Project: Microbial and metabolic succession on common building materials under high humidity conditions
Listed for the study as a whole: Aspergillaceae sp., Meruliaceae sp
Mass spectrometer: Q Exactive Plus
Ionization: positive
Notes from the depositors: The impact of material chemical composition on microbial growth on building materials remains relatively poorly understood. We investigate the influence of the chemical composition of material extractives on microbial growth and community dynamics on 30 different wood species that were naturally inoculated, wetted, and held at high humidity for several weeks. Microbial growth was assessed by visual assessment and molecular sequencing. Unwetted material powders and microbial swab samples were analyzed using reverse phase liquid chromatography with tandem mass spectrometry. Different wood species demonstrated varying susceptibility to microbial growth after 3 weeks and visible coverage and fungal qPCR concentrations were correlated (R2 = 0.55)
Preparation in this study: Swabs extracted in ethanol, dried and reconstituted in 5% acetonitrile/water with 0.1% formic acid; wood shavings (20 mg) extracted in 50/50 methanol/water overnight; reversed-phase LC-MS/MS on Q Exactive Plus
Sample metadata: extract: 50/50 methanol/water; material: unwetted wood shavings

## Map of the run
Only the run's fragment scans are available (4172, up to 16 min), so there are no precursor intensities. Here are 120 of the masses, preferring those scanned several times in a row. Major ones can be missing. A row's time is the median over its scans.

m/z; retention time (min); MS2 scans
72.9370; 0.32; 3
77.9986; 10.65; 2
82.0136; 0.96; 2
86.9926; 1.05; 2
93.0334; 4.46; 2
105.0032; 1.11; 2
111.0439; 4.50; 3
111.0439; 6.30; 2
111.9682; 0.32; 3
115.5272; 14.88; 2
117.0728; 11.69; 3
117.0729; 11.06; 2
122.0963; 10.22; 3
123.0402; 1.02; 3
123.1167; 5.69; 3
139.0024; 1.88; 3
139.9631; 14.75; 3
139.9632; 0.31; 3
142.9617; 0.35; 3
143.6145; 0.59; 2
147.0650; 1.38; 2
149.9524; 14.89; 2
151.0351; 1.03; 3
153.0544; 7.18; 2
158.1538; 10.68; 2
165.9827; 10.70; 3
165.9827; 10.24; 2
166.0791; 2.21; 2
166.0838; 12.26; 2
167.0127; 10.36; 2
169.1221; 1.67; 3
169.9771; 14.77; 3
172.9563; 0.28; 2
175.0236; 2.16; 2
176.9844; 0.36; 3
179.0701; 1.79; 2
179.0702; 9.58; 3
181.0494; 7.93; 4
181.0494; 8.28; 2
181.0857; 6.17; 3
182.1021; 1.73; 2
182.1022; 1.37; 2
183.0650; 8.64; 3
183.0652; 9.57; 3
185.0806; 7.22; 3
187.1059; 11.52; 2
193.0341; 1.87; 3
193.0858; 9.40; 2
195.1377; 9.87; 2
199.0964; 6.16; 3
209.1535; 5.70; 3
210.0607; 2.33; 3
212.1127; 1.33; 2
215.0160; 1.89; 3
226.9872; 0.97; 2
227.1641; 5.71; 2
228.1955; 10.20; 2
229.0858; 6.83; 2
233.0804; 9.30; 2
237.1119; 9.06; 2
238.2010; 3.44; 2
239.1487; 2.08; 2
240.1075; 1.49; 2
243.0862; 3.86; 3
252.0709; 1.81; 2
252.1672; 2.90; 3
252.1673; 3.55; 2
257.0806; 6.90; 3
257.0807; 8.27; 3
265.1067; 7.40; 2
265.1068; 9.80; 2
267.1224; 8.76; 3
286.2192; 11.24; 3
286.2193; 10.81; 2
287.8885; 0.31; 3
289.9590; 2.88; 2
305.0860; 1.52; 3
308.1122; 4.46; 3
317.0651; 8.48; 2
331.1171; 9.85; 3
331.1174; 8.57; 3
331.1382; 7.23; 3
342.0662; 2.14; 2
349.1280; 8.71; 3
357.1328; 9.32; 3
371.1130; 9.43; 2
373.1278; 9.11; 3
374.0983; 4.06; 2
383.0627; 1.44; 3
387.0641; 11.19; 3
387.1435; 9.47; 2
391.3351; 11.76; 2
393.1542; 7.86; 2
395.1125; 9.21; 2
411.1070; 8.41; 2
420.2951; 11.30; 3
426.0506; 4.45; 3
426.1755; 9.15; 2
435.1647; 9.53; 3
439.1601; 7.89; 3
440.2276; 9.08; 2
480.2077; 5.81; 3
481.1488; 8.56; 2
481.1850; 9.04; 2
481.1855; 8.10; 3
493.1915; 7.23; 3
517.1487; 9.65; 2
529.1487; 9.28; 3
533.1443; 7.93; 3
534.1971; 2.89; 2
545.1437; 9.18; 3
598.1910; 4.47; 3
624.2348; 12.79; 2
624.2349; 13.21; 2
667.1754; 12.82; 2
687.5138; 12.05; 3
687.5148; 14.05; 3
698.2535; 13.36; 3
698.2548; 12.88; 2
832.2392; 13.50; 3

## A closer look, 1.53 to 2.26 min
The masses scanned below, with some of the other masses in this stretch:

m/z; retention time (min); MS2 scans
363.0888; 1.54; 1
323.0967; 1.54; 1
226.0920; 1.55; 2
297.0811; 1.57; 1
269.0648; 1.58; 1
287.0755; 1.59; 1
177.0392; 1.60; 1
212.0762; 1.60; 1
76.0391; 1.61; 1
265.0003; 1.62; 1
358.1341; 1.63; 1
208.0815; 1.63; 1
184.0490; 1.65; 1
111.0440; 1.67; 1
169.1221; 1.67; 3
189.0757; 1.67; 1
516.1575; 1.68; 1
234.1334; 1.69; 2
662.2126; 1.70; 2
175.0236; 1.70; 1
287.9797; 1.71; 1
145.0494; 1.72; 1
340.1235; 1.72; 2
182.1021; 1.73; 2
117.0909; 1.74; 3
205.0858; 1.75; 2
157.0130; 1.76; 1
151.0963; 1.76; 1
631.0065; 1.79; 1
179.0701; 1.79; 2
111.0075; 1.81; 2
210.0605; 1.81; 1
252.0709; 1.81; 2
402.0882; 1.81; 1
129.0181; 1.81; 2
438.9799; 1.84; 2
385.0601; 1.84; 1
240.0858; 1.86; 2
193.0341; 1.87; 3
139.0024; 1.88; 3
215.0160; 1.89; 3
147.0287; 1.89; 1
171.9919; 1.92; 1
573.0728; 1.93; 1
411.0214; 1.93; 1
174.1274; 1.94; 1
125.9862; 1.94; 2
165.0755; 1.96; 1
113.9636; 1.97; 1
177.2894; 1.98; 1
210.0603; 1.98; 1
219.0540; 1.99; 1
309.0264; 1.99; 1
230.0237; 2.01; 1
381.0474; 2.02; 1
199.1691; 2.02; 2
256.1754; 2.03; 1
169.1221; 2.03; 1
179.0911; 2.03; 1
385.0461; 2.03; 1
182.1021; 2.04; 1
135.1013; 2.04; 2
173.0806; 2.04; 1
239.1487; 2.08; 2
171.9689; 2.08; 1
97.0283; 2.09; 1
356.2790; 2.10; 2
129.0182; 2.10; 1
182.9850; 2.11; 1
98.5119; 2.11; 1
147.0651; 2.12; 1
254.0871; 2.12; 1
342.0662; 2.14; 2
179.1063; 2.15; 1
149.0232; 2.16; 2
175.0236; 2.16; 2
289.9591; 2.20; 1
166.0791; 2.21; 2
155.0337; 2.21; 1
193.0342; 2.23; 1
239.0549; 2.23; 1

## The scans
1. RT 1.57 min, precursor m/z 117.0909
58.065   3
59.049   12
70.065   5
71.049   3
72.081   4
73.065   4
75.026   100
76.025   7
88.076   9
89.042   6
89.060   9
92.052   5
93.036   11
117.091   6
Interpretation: Tentative composition C6H13O2+. A better scan would help confirm this. Much of the strong signal is not assigned to this ion.

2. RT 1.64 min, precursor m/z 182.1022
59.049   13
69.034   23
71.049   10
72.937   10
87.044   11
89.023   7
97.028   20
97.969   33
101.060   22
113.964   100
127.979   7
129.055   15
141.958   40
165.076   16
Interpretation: C6H16NO5+; most likely C6H12O5 as [M+NH4]+. No structure assigned. Much of the strong signal is not assigned to this ion.

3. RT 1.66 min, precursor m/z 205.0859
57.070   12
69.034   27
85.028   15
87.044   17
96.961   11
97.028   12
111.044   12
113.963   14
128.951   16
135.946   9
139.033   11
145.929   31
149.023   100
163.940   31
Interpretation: Tentative composition C12H13O3+. Estimated probability 0.85.
Peak formulas, by exact mass: 57.070 C4H9+; 69.034 C4H5O+; 85.028 C4H5O2+; 87.044 C4H7O2+; 97.028 C5H5O2+; 111.044 C6H7O2+ (C6H6O lost); 149.023 C8H5O3+ (C4H8 lost)

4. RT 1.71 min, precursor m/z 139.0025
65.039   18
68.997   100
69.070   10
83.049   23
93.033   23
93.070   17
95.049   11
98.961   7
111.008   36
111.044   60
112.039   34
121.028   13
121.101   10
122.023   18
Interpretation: Ion formula C6H3O4+; adduct and structure open. Much of the strong signal is not assigned to this ion.

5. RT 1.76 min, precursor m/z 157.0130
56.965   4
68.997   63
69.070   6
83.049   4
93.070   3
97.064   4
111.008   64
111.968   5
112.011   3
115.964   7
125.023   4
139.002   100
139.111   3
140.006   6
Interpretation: Ion formula C6H5O5+; adduct and structure open. May be an in-source fragment. Estimated probability 1.00.
Peak formulas, by exact mass: 68.997 C3HO2+ (C3H4O3 lost); 111.008 C5H3O3+ (CH2O2 lost)

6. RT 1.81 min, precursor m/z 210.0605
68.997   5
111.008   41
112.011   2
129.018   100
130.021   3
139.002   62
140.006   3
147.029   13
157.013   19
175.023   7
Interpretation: [M+NH4]+, C6H8O7, O=C(O)CC(O)(CC(=O)O)C(=O)O, Citric acid [level 2]. (Organic acids and derivatives / Carboxylic acids and derivatives).
Peak formulas, by exact mass: 68.997 C3HO2+; 111.008 C5H3O3+; 129.018 C5H5O4+; 147.029 C5H7O5+ (CH5NO2 lost); 157.013 C6H5O5+ (2 H2O + NH3 lost); 175.023 C6H7O6+ (H2O + NH3 lost)

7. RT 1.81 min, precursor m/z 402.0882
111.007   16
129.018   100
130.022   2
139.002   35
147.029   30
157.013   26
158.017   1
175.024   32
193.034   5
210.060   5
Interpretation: Comes out with scan 6, and the two masses fit one molecule, C6H8O7, as [M+NH4]+ there and [2M+NH4]+ here. So this ion is probably C12H20NO14+.
Peak formulas, by exact mass: 111.007 C5H3O3+; 129.018 C5H5O4+; 147.029 C5H7O5+; 157.013 C6H5O5+; 175.024 C6H7O6+; 193.034 C6H9O7+; 210.060 C6H12NO7+

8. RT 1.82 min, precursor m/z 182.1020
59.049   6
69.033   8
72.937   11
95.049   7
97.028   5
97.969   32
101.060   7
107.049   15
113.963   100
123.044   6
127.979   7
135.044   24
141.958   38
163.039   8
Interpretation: C6H16NO5+; most likely C6H12O5 as [M+NH4]+. No structure assigned. Much of the strong signal is not assigned to this ion.

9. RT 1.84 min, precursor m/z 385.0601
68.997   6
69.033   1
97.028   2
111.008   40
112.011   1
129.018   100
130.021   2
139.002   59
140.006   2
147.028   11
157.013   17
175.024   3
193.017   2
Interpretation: Elutes with scan 6, and the two masses fit one molecule, C6H8O7, as [M+NH4]+ there and [2M+H]+ here. The ion is then C12H17O14+.
Peak formulas, by exact mass: 68.997 C3HO2+; 111.008 C5H3O3+; 129.018 C5H5O4+; 147.028 C5H7O5+; 157.013 C6H5O5+

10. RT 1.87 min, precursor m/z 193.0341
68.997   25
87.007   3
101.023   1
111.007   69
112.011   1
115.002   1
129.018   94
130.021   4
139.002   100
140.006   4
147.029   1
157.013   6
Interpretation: Elutes with scan 6, and the two masses fit one molecule, C6H8O7, as [M+NH4]+ there and [M+H]+ here. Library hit: Citric acid; C6H8O7; [M+H]+; O=C(O)CC(O)(CC(=O)O)C(=O)O. No standard was run, so an isomer is possible. Belongs to Organic acids and derivatives > Carboxylic acids and derivatives.
Peak formulas, by exact mass: 68.997 C3HO2+; 87.007 C3H3O3+; 111.007 C5H3O3+; 115.002 C4H3O4+ (C2H6O3 lost); 129.018 C5H5O4+ (CH2O2 + H2O lost); 157.013 C6H5O5+ (2 H2O lost)

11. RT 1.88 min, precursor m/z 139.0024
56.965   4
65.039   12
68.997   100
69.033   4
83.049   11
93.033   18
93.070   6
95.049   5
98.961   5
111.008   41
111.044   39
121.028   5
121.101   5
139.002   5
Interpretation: Ion formula C6H3O4+; adduct and structure open. May be an in-source fragment. Estimated probability 0.93.
Peak formulas, by exact mass: 68.997 C3HO2+ (C3H2O2 lost); 111.008 C5H3O3+ (CO lost); 139.002 C6H3O4+ precursor

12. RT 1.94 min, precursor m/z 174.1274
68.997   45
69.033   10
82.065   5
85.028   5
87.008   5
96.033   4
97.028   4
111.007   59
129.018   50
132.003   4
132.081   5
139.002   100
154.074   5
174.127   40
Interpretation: Tentative composition C12H16N+. Much of the strong signal is not assigned to this ion.

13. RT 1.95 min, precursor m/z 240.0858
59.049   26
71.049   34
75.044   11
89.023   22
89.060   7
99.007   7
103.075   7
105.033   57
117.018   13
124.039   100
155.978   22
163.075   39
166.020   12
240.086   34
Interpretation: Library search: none. Tentative formulas, best first: C11H14NO5+, score 0.61. Top candidate: [M+H]+ of C11H13NO5. Assuming C11H14NO5+: assigned product ions: 163.075 C10H11O2+, 124.039 C6H6NO2+, 117.018 C4H5O4+, 105.033 C7H5O+, 103.075 C5H11O2+, 99.007 C4H3O3+, 89.060 C4H9O2+, 89.023 C3H5O3+, 75.044 C3H7O2+, 71.049 C4H7O+, 59.049 C3H7O+.

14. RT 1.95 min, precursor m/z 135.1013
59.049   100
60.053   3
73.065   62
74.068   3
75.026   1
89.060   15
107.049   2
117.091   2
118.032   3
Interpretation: [M+H]+ of C6H14O3, probably Diglyme, COCCOCCOC. Estimated probability 0.71. Likely class: Organooxygen compounds.
Peak formulas, by exact mass: 59.049 C3H7O+ (C3H8O2 lost); 73.065 C4H9O+ (C2H6O2 lost); 89.060 C4H9O2+ (C2H6O lost)
Chance of each structure for C6H14O3 [M+H]+: Diglyme, COCCOCCOC 0.71; not listed 0.29

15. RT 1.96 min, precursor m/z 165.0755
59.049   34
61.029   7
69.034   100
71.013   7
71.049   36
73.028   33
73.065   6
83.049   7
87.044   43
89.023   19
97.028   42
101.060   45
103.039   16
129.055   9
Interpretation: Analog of 1,6-anhydro-b-glucose (OC1C2COC(O2)C(O)C1O); mass difference +2.0157, +H2. 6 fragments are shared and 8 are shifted. Ion C6H13O5+, neutral C6H12O5. The formula is firmer than the structure.
Peak formulas, by exact mass: 59.049 C3H7O+; 61.029 C2H5O2+; 69.034 C4H5O+; 71.049 C4H7O+ (C2H6O4 lost); 73.028 C3H5O2+ (C3H8O3 lost); 73.065 C4H9O+ (C2H4O4 lost); 83.049 C5H7O+; 87.044 C4H7O2+ (C2H6O3 lost); 97.028 C5H5O2+; 101.060 C5H9O2+ (CH2O2 + H2O lost); 103.039 C4H7O3+ (C2H6O2 lost); 129.055 C6H9O3+ (2 H2O lost)

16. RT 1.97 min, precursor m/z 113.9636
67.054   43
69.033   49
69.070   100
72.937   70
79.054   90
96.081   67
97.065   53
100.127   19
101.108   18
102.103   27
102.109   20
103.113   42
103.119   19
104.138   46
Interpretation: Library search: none. No formula scored well.

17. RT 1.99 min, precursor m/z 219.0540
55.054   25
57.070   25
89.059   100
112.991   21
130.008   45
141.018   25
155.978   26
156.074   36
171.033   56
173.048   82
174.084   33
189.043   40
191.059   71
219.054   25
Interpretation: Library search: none. Tentative formulas, best first: C6H11N4O3S+, score 0.38. Losses from the precursor: CO to 191.059, CH2O to 189.043, CH2O2 to 173.048. By mass alone: 89.059 C4H9O2+, 57.070 C4H9+, 55.054 C4H7+.

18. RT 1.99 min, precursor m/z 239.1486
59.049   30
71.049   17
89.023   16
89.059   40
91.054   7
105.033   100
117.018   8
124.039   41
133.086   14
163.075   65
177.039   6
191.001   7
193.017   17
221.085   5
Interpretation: Tentative composition C10H23O6+. Estimated probability 0.57.
Peak formulas, by exact mass: 59.049 C3H7O+; 71.049 C4H7O+; 89.023 C3H5O3+; 89.059 C4H9O2+; 91.054 C7H7+; 105.033 C7H5O+; 117.018 C4H5O4+; 133.086 C6H13O3+
Chance of each structure for C10H22O6 [M+H]+: pentaethylene glycol, OCCOCCOCCOCCOCCO 0.21; OCCOCC(COCCO)COCCO 0.03; not listed 0.76

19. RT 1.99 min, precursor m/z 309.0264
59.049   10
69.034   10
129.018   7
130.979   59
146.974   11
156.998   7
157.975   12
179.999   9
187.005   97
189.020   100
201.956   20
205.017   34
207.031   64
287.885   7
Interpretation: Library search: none. No formula scored well. Losses from the precursor: C6H10O5 to 146.974. By mass alone: 69.034 C4H5O+, 59.049 C3H7O+.

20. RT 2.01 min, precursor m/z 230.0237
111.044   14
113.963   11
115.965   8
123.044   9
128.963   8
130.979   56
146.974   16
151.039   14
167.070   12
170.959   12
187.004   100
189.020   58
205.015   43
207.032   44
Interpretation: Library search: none. No formula scored well.

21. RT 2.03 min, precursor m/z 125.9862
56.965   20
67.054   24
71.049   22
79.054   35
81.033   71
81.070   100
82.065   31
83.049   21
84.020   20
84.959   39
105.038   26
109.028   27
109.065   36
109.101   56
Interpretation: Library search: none. No formula scored well.

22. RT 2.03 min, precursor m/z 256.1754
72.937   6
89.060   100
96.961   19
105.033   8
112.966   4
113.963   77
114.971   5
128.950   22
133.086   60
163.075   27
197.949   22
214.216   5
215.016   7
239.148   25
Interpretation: Ion formula C10H26NO6+; adduct and structure open. This ion alone may not settle the call. Estimated probability 0.91.
Peak formulas, by exact mass: 89.060 C4H9O2+; 105.033 C7H5O+; 133.086 C6H13O3+; 239.148 C10H23O6+ (NH3 lost)

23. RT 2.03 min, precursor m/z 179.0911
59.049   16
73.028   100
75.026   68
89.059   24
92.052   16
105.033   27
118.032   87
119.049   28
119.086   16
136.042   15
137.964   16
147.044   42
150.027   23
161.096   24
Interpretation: Tentative composition C7H15O5+. Much of the strong signal is not assigned to this ion.

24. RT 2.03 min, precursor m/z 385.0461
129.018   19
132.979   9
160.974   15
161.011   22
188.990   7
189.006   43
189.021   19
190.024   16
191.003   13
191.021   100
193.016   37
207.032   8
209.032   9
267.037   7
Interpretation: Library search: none. Tentative formulas, best first: C16H12F3N2O4S+, score 0.16.

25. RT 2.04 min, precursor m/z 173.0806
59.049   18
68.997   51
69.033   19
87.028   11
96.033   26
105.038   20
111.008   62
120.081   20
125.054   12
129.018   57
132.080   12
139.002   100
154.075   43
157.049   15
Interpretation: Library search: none. No formula scored well. By mass alone: 120.081 C8H10N+, 59.049 C3H7O+.

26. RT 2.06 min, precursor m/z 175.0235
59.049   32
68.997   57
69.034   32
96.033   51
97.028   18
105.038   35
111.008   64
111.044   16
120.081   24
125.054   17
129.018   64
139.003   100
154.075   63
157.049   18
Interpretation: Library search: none. No formula scored well. Losses from the precursor: 2 H2O to 139.003, CH2O2 to 129.018, CH2O2 + H2O to 111.008. By mass alone: 111.008 C5H3O3+, 69.034 C4H5O+.

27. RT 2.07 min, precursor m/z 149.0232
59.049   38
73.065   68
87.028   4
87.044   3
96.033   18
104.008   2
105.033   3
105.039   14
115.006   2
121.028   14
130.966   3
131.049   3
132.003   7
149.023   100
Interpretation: Tentative composition C8H5O3+. May be an in-source fragment. Much of the strong signal is not assigned to this ion.

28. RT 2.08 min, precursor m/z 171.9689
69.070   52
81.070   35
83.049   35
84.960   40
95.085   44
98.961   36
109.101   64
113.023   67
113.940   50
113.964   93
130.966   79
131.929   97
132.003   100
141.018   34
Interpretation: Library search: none. No formula scored well.

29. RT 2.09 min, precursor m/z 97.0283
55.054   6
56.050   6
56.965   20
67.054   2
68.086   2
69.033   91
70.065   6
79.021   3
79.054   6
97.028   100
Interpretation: C5H5O2+; most likely C5H4O2 as [M+H]+. No structure assigned. Estimated probability 0.72.
Peak formulas, by exact mass: 69.033 C4H5O+ (CO lost); 97.028 C5H5O2+ precursor
Chance of each structure for C5H4O2 [M+H]+: Furfural, O=Cc1ccco1 0.09; 3-Furaldehyde, O=Cc1ccoc1 0.09; 4-Pyrone, O=c1ccocc1 0.03; not listed 0.79

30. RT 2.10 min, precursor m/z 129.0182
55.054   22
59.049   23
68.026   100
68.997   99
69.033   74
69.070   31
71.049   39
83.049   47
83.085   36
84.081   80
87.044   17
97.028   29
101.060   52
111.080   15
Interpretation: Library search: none. No formula scored well. Losses from the precursor: C2H4O2 to 68.997.

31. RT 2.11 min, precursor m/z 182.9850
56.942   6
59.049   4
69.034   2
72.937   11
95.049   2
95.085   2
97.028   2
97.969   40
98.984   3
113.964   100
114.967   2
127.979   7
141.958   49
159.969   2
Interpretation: Reads as inorganic or metal-containing ion. Estimated probability 0.80.

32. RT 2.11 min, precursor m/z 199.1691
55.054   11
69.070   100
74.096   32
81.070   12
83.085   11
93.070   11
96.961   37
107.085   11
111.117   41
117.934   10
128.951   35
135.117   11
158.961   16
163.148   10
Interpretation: C12H23O2+; most likely C12H22O2 as [M+H]+. No structure assigned. Estimated probability 0.79.
Peak formulas, by exact mass: 55.054 C4H7+; 69.070 C5H9+; 81.070 C6H9+; 83.085 C6H11+; 93.070 C7H9+; 107.085 C8H11+; 111.117 C8H15+ (C4H8O2 lost); 135.117 C10H15+; 163.148 C12H19+ (2 H2O lost)

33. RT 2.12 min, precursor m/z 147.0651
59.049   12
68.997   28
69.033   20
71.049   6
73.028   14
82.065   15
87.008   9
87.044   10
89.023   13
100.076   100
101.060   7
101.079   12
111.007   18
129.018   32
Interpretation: C6H11O4+; most likely C6H10O4 as [M+H]+. No structure assigned.

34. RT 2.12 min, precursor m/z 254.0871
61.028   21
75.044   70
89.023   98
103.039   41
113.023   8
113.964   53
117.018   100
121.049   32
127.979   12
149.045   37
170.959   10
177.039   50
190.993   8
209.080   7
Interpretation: Tentative composition C8H16NO8+. Estimated probability 0.79.
Peak formulas, by exact mass: 61.028 C2H5O2+; 75.044 C3H7O2+; 89.023 C3H5O3+; 103.039 C4H7O3+; 113.023 C5H5O3+; 117.018 C4H5O4+; 121.049 C4H9O4+; 149.045 C5H9O5+; 177.039 C6H9O6+ (C2H7NO2 lost)

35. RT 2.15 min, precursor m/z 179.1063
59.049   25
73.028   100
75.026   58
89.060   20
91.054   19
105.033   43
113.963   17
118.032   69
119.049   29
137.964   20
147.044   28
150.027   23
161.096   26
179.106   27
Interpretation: C11H15O2+; most likely C11H14O2 as [M+H]+. No structure assigned. Estimated probability 0.93.
Peak formulas, by exact mass: 59.049 C3H7O+; 73.028 C3H5O2+; 91.054 C7H7+ (C4H8O2 lost); 105.033 C7H5O+ (C4H10O lost); 119.049 C8H7O+ (C3H8O lost); 161.096 C11H13O+ (H2O lost); 179.106 C11H15O2+ precursor

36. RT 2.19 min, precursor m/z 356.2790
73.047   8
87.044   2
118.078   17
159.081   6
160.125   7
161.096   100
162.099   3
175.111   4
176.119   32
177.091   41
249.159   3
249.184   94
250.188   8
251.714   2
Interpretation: Tentatively 1,4-bis(2-tert-butylperoxypropan-2-yl)benzene, CC(C)(C)OOC(C)(C)c1ccc(C(C)(C)OOC(C)(C)C)cc1 (C20H34O4, [M+NH4]+). Estimated probability 0.57.
Peak formulas, by exact mass: 118.078 C9H10+•; 159.081 C11H11O+; 161.096 C11H13O+; 175.111 C12H15O+; 176.119 C12H16O+•; 177.091 C11H13O2+
Chance of each structure for C20H34O4 [M+NH4]+: 1,4-bis(2-tert-butylperoxypropan-2-yl)benzene, CC(C)(C)OOC(C)(C)c1ccc(C(C)(C)OOC(C)(C)C)cc1 0.57; not listed 0.43

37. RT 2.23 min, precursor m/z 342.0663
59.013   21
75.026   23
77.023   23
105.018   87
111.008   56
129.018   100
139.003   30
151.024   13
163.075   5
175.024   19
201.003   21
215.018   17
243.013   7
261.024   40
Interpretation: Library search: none. Tentative formulas, best first: C10H16NO12+, score 0.85; C11H20NO7S2+, score 0.13. Assuming C10H16NO12+: assigned ions: 261.024 C9H9O9+, 243.013 C9H7O8+, 215.018 C8H7O7+, 201.003 C7H5O7+, 175.024 C6H7O6+, 151.024 C4H7O6+, 129.018 C5H5O4+, 111.008 C5H3O3+, 105.018 C3H5O4+, 77.023 C2H5O3+, 59.013 C2H3O2+.

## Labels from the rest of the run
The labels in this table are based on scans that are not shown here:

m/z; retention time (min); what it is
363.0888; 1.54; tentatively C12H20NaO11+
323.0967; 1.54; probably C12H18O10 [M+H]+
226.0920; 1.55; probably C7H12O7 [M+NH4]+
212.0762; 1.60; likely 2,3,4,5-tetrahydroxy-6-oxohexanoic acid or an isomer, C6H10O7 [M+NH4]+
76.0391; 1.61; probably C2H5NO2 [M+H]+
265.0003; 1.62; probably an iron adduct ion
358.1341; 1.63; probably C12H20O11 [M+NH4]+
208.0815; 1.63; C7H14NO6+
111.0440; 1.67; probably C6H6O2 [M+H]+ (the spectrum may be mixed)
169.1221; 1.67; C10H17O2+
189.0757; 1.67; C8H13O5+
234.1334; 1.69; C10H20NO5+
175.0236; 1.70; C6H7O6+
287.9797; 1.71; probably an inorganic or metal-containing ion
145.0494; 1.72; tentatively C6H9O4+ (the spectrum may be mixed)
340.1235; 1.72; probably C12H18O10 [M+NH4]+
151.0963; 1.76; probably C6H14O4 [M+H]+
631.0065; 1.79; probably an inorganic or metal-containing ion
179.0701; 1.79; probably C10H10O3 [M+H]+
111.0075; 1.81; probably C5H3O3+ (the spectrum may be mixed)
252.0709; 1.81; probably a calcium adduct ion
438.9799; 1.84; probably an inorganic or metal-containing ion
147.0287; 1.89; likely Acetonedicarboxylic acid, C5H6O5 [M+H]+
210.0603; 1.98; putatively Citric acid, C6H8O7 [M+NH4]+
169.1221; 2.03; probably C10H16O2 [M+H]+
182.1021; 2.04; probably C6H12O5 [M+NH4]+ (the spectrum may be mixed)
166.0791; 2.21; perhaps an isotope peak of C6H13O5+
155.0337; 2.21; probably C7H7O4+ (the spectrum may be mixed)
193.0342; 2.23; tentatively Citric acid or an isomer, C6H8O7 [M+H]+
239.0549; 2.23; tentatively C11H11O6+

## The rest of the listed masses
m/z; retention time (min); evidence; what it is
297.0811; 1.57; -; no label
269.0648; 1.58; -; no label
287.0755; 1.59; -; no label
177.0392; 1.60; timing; probably [M+H-H2O]+ of the molecule that gives 212.0762 (likely 2,3,4,5-tetrahydroxy-6-oxohexanoic acid or an isomer)
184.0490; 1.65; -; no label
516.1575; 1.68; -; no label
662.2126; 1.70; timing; probably [2M+NH4]+ of the molecule that gives 340.1235 (C12H18O10)
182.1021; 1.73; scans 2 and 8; probably C6H12O5 [M+NH4]+ (the spectrum may be mixed)
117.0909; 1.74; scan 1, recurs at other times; tentatively C6H13O2+ (the spectrum may be mixed) (perhaps background, or a peak's tail)
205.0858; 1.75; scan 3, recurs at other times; tentatively C12H13O3+ (perhaps background, or a peak's tail)
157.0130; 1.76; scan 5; C6H5O5+
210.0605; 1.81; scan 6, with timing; probably [M+NH4]+ of the molecule that gives 193.0341 (putatively Citric acid)
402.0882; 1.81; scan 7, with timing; probably [2M+NH4]+ of the molecule that gives 193.0341 (putatively Citric acid)
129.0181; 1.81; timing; probably [M+H-H2O]+ of the molecule that gives 147.0287 (likely Acetonedicarboxylic acid)
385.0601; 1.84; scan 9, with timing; probably [2M+H]+ of the molecule that gives 193.0341 (putatively Citric acid)
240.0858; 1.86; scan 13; no label
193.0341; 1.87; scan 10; putatively Citric acid, C6H8O7 [M+H]+
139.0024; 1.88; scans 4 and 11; probably C6H3O4+ (the spectrum may be mixed)
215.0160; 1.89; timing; probably [M+Na]+ of the molecule that gives 193.0341 (putatively Citric acid)
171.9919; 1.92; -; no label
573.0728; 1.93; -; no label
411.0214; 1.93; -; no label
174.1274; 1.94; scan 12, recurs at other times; tentatively C12H16N+ (the spectrum may be mixed) (perhaps background, or a peak's tail)
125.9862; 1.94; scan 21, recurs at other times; no label (perhaps background, or a peak's tail)
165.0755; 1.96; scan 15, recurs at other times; C6H13O5+ (perhaps background, or a peak's tail)
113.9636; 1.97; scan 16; no label
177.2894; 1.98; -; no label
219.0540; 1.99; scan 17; no label
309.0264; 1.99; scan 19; no label
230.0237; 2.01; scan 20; no label
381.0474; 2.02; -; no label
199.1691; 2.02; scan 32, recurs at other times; probably C12H22O2 [M+H]+ (perhaps background, or a peak's tail)
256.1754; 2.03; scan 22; probably C10H26NO6+
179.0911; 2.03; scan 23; tentatively C7H15O5+ (the spectrum may be mixed)
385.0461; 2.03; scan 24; no label
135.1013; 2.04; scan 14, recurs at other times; likely Diglyme, C6H14O3 [M+H]+, usually a lab contaminant (perhaps background, or a peak's tail)
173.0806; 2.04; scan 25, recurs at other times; no label (perhaps background, or a peak's tail)
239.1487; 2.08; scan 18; tentatively C10H23O6+
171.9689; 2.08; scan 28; no label
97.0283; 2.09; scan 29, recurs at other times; probably C5H4O2 [M+H]+ (perhaps background, or a peak's tail)
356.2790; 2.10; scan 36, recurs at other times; tentatively 1,4-bis(2-tert-butylperoxypropan-2-yl)benzene, C20H34O4 [M+NH4]+, usually a lab contaminant (perhaps background, or a peak's tail)
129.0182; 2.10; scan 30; no label
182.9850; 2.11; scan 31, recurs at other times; probably an inorganic or metal-containing ion (perhaps background, or a peak's tail)
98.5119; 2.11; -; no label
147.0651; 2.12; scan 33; probably C6H10O4 [M+H]+
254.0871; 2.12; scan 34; tentatively C8H16NO8+
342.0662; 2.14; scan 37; no label
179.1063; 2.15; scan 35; probably C11H14O2 [M+H]+
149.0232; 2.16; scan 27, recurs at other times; tentatively C8H5O3+ (the spectrum may be mixed) (perhaps background, or a peak's tail)
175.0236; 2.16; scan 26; no label
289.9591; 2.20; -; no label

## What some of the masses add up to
- At 1.60 min, 2 masses probably come from one molecule, likely 2,3,4,5-tetrahydroxy-6-oxohexanoic acid or an isomer (C6H10O7): 212.0762 [M+NH4]+ and 177.0392 [M+H-H2O]+.
- At 1.72 min, 2 masses probably come from one molecule, C12H18O10: 340.1235 [M+NH4]+ and 662.2126 [2M+NH4]+.
- At 1.87 min, 5 masses probably come from one molecule, putatively Citric acid (C6H8O7): 193.0341 [M+H]+, 215.0160 [M+Na]+, 210.0605 [M+NH4]+, 385.0601 [2M+H]+ and 402.0882 [2M+NH4]+.
- At 1.89 min, 2 masses probably come from one molecule, likely Acetonedicarboxylic acid (C5H6O5): 147.0287 [M+H]+ and 129.0181 [M+H-H2O]+.